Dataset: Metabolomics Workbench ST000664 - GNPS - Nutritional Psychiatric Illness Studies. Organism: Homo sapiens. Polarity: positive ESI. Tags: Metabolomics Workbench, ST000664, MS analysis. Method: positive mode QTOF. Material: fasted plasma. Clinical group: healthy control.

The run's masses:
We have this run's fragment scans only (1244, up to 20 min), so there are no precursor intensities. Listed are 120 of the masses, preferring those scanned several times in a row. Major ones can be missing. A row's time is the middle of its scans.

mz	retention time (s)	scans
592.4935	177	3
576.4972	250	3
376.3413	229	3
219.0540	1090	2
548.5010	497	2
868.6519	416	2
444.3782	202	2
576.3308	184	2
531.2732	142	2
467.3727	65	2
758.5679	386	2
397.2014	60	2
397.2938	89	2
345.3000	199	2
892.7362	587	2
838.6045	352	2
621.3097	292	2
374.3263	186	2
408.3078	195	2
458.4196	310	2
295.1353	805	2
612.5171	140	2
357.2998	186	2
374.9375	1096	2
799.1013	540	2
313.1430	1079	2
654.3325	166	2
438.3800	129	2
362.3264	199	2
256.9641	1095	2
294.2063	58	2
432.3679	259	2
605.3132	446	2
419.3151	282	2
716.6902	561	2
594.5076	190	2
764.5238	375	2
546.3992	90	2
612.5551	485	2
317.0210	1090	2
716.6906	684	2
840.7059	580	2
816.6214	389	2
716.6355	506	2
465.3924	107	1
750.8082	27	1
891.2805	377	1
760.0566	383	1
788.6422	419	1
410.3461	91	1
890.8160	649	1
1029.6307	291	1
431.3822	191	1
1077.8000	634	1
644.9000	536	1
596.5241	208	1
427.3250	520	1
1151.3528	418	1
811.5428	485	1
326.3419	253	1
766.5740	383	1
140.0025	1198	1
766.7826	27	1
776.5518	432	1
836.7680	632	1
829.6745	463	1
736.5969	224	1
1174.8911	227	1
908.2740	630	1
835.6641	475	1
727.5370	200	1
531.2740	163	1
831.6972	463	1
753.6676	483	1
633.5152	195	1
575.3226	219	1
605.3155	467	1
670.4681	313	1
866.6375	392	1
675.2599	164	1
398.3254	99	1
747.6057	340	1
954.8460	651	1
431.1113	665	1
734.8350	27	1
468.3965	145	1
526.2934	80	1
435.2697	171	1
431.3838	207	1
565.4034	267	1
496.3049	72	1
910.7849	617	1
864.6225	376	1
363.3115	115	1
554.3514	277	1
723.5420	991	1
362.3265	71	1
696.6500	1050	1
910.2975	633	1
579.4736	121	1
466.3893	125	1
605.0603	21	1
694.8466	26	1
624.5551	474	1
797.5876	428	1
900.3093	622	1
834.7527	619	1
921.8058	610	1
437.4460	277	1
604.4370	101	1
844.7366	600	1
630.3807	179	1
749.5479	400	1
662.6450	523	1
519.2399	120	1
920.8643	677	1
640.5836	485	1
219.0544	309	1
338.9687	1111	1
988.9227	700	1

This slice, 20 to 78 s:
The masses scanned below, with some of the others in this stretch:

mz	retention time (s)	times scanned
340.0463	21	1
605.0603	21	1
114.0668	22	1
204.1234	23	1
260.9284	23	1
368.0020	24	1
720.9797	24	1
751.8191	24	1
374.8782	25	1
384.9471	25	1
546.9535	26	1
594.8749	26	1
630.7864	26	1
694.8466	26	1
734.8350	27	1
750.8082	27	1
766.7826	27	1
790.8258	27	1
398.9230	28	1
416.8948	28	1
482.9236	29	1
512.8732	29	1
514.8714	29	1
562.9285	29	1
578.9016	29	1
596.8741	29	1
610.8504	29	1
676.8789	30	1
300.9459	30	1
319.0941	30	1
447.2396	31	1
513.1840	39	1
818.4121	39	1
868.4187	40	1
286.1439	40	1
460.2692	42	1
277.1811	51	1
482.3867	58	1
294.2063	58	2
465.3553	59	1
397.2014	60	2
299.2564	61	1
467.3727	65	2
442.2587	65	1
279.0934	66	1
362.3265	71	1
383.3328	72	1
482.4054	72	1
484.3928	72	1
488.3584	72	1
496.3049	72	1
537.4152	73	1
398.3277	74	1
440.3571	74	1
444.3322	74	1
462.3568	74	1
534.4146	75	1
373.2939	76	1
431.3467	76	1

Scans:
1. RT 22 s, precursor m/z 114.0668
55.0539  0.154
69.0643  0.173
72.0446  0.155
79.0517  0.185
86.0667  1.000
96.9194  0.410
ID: Low-mass fragments fit 72.0446 C3H6NO+, 55.0539 C4H7+. No confident formula. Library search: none.

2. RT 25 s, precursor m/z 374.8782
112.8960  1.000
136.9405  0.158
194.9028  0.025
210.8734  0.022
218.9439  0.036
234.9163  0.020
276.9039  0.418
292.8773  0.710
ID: Likely inorganic or metal-containing ion. Estimated probability 0.80.

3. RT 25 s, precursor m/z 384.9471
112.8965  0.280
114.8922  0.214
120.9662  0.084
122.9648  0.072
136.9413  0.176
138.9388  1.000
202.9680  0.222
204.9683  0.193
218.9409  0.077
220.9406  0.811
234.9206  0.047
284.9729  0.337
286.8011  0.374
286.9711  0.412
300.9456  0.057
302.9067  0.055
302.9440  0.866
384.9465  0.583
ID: Likely inorganic or metal-containing ion. Estimated probability 0.80.

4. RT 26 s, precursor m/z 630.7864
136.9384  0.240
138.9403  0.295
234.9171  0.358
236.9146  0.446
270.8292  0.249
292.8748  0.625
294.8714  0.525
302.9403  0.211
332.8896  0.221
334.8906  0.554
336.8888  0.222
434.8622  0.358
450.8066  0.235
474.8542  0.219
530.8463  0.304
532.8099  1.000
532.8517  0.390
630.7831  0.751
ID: Likely inorganic or metal-containing ion. Estimated probability 0.80.

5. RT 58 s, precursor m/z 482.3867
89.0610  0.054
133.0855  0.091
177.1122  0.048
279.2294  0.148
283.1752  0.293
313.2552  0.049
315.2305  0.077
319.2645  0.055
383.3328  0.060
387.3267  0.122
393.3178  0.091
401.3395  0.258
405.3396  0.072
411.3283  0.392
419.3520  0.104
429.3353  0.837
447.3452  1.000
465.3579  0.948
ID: C28H52NO5+; most likely C28H48O5 as [M+NH4]+. No structure assigned. Estimated probability 0.84.
Assigned peaks: 319.2645 C21H35O2+ | 383.3328 C27H43O+ | 387.3267 C26H43O2+ | 393.3178 C28H41O+ | 401.3395 C27H45O2+ | 405.3396 C26H45O3+ | 411.3283 C28H43O2+ | 419.3520 C27H47O3+ | 429.3353 C28H45O3+ | 447.3452 C28H47O4+ | 465.3579 C28H49O5+

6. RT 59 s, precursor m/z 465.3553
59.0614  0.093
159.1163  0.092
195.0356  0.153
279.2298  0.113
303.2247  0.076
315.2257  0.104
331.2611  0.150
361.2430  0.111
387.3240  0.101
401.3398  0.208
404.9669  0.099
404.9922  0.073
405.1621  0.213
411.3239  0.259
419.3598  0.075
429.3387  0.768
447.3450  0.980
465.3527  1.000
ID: Mass differences fit H2O to 447.3450, 3 H2O to 411.3239, CH2O2 + H2O to 401.3398. Low-mass fragments fit 59.0614 C2H7N2+. No confident formula. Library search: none.

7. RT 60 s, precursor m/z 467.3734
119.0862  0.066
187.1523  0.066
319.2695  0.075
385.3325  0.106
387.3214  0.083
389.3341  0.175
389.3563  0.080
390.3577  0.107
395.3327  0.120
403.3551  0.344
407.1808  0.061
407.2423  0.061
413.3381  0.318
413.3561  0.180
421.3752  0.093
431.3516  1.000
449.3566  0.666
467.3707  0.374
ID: Tentative composition C28H51O5+. This scan alone may not settle the call. Estimated probability 0.84.
Assigned peaks: 119.0862 C9H11+ | 385.3325 C23H45O4+ | 395.3327 C28H43O+ | 403.3551 C27H47O2+ | 431.3516 C28H47O3+ | 467.3707 precursor
Ranked candidates for C28H50O5 [M+H]+: CC(C)C(C)CCC(C)C1CC(O)C2C3C(O)C(O)C4(O)CC(O)CCC4(C)C3CCC12C (11%) | CC(CCC(C)C(C)(O)CO)C1CCC2C3CC(O)C4(O)CC(O)CCC4(C)C3CCC12C (4%) | not listed (85%)

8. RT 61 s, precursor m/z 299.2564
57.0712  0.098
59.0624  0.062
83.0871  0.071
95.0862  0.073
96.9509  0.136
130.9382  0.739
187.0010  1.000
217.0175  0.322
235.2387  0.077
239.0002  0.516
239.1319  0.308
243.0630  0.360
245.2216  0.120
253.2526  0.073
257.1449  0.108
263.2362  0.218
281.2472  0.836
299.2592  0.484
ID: Tentative composition C18H35O3+.

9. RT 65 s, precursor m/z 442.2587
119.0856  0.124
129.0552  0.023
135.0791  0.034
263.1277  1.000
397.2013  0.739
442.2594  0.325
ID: Mass differences fit C2H7N to 397.2013. Tentative formulas, best first: C26H36NO5+ 0.59. Assuming C26H36NO5+: peaks explained: 397.2013 C24H29O5+, 263.1277 C15H19O4+, 119.0856 C9H11+. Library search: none.

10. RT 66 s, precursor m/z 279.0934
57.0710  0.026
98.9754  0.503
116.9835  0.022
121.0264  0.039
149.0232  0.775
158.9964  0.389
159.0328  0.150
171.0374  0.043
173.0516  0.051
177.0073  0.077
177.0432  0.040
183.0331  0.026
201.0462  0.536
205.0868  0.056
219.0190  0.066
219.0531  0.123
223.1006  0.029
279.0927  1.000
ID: The ion is C18H16OP+. Some main peaks are unassigned, so the spectrum may be mixed.

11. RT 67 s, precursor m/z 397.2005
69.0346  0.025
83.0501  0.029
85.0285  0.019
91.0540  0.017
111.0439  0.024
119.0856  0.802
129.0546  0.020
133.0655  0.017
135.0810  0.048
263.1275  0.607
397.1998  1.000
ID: The ion is C24H29O5+. Estimated probability 0.94.
Assigned peaks: 119.0856 C9H11+ | 135.0810 C9H11O+ | 263.1275 C15H19O4+ | 397.1998 precursor
Ranked candidates for C24H30O6 [M+H-H2O]+: Dimethyldibenzylidene sorbitol, Cc1ccc(C2OC3COC(c4ccc(C)c(C)c4)OC3C(C(O)CO)O2)cc1C (21%) | Cc1ccc(C)c(C2OC3COC(c4cc(C)ccc4C)OC3C(C(O)CO)O2)c1 (4%) | not listed (75%)

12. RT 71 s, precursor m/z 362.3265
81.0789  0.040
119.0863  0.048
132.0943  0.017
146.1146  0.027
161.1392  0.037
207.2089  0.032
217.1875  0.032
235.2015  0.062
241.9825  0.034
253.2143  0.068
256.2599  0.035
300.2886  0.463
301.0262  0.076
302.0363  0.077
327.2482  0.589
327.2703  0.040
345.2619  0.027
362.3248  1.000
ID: Tentative composition C20H44NO4+.

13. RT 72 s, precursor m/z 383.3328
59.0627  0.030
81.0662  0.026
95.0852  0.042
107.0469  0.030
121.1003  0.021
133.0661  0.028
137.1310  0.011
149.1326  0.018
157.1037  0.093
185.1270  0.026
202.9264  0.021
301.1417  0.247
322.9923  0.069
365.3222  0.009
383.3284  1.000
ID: Low-mass fragments fit 149.1326 C11H17+, 95.0852 C7H11+. No confident formula. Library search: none.

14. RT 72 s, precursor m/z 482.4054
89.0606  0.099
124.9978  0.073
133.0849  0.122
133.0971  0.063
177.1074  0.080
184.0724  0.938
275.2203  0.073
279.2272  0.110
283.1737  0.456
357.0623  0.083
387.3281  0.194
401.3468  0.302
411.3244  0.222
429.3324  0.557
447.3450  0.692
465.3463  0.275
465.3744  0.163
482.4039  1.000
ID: Low-mass fragments fit 133.0971 C5H13N2O2+, 89.0606 C4H9O2+. No confident formula. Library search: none.

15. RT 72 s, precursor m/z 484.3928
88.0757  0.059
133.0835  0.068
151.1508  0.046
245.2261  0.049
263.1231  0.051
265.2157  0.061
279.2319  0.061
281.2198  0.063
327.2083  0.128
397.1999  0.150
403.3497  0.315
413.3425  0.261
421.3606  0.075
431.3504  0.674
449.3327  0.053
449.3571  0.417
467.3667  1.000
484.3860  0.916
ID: Mass differences fit NH3 to 467.3667, H2O + NH3 to 449.3571. Low-mass fragments fit 88.0757 C4H10NO+. No confident formula. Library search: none.

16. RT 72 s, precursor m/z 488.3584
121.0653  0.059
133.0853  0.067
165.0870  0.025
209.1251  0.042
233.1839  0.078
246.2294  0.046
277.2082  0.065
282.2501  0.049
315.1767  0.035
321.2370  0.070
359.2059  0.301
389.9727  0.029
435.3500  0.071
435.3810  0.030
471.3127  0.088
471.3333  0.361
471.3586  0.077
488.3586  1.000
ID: The ion is C26H50NO7+. This scan alone may not settle the call. Estimated probability 0.93.
Assigned peaks: 121.0653 C8H9O+ | 359.2059 C18H31O7+ | 471.3333 C26H47O7+ | 488.3586 precursor

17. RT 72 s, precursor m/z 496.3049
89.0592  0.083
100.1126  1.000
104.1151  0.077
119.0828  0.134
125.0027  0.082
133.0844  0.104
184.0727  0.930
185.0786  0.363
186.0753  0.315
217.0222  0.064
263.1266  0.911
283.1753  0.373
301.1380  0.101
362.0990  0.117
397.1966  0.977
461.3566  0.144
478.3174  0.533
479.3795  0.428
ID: Low-mass fragments fit 100.1126 C6H14N+, 89.0592 C4H9O2+. No confident formula. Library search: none.

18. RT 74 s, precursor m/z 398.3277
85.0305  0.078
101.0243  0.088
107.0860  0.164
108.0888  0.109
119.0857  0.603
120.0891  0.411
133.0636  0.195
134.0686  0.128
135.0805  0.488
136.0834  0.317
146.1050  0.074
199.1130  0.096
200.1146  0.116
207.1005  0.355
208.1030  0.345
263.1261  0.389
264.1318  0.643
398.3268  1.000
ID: Tentative composition C23H44NO4+. This scan alone may not settle the call.

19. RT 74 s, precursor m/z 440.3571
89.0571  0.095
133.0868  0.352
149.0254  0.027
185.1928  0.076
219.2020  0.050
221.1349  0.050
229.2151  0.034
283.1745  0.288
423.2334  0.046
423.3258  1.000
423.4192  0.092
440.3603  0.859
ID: The ion is C22H50NO7+. This scan alone may not settle the call.

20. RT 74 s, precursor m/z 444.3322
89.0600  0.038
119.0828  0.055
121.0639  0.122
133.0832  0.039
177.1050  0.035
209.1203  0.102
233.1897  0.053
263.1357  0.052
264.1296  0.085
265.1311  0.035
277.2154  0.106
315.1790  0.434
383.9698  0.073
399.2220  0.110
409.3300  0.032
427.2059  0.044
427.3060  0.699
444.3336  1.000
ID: [M+NH4]+ of C24H42O6; best candidate, uncertain: CC(C)(C)CC(C)(C)c1ccc(OCCOCCOCCOCCOCCO)cc1. This scan alone may not settle the call. Estimated probability 0.65.
Assigned peaks: 121.0639 C8H9O+ | 209.1203 C15H15N+• | 233.1897 C16H25O+ | 315.1790 C16H27O6+ | 427.3060 C24H43O6+ | 444.3336 precursor
Ranked candidates for C24H42O6 [M+NH4]+: CC(C)(C)CC(C)(C)c1ccc(OCCOCCOCCOCCOCCO)cc1 (65%) | not listed (35%)

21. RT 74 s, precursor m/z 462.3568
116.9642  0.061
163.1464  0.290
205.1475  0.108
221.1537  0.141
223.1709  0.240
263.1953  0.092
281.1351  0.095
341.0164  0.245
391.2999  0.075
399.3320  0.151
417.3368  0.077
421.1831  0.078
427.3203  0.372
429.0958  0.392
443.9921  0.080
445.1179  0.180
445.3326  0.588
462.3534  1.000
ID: Mass differences fit NH3 to 445.3326, H2O + NH3 to 427.3203, CH3NO to 417.3368. No confident formula. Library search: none.

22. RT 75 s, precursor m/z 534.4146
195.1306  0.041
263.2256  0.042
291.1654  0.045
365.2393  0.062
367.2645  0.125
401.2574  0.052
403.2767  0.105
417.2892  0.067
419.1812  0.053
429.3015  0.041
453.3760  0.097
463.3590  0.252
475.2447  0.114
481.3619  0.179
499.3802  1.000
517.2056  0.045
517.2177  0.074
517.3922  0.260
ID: Tentative composition C32H56NO5+. Estimated probability 0.81.
Assigned peaks: 453.3760 C31H49O2+ | 463.3590 C32H47O2+ | 499.3802 C32H51O4+ | 517.3922 C32H53O5+

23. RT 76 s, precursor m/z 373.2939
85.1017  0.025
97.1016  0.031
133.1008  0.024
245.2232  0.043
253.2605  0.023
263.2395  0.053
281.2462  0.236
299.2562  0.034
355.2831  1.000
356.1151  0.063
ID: A weak lead: MG 18:1;O, C21H40O5, [M+H]+. Estimated probability 0.67.
Assigned peaks: 263.2395 C18H31O+ | 281.2462 C18H33O2+ | 355.2831 C21H39O4+

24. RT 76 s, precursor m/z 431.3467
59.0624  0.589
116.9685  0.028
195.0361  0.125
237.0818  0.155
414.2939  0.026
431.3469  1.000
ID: The ion is C23H47N2O5+. This ion alone may not settle the call.

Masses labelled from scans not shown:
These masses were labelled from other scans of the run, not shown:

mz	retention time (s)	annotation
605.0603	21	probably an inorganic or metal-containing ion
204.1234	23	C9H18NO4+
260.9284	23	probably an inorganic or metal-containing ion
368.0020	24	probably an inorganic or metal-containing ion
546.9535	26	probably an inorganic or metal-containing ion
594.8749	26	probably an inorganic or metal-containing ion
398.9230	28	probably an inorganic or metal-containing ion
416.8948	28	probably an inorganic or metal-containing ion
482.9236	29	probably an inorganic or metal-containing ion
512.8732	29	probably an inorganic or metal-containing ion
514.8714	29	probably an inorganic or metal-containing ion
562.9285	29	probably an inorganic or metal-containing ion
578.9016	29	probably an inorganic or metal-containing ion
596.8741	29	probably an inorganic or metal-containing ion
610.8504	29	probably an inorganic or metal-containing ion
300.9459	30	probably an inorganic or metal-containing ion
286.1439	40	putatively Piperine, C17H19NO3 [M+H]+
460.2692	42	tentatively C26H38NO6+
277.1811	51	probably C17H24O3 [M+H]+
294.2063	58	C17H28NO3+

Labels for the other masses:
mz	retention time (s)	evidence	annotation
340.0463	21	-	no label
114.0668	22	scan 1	no label
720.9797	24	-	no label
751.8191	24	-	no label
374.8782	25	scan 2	probably an inorganic or metal-containing ion
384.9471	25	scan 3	probably an inorganic or metal-containing ion
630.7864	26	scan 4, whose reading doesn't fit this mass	no label
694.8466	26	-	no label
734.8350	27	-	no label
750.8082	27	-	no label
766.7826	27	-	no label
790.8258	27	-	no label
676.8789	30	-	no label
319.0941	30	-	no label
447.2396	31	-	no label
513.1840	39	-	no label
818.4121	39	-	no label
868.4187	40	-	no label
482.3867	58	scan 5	probably C28H48O5 [M+NH4]+
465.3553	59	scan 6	no label
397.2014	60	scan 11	C24H29O5+
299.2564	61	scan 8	tentatively C18H35O3+
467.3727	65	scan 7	tentatively C28H51O5+
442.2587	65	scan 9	no label
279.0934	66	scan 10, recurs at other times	probably C18H16OP+ (the spectrum may be mixed) (perhaps background, or a peak's tail)
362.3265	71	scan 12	tentatively C20H44NO4+
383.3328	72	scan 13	no label
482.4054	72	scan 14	no label
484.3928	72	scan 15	no label
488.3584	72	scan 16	probably C26H50NO7+
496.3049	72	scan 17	no label
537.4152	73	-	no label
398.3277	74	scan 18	tentatively C23H44NO4+
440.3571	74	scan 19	probably C22H50NO7+
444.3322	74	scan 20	tentatively CC(C)(C)CC(C)(C)c1ccc(OCCOCCOCCOCCOCCO)cc1, C24H42O6 [M+NH4]+, usually a lab contaminant
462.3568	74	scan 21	no label
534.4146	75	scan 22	tentatively C32H56NO5+
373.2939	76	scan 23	tentatively MG 18:1;O, C21H40O5 [M+H]+
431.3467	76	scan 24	probably C23H47N2O5+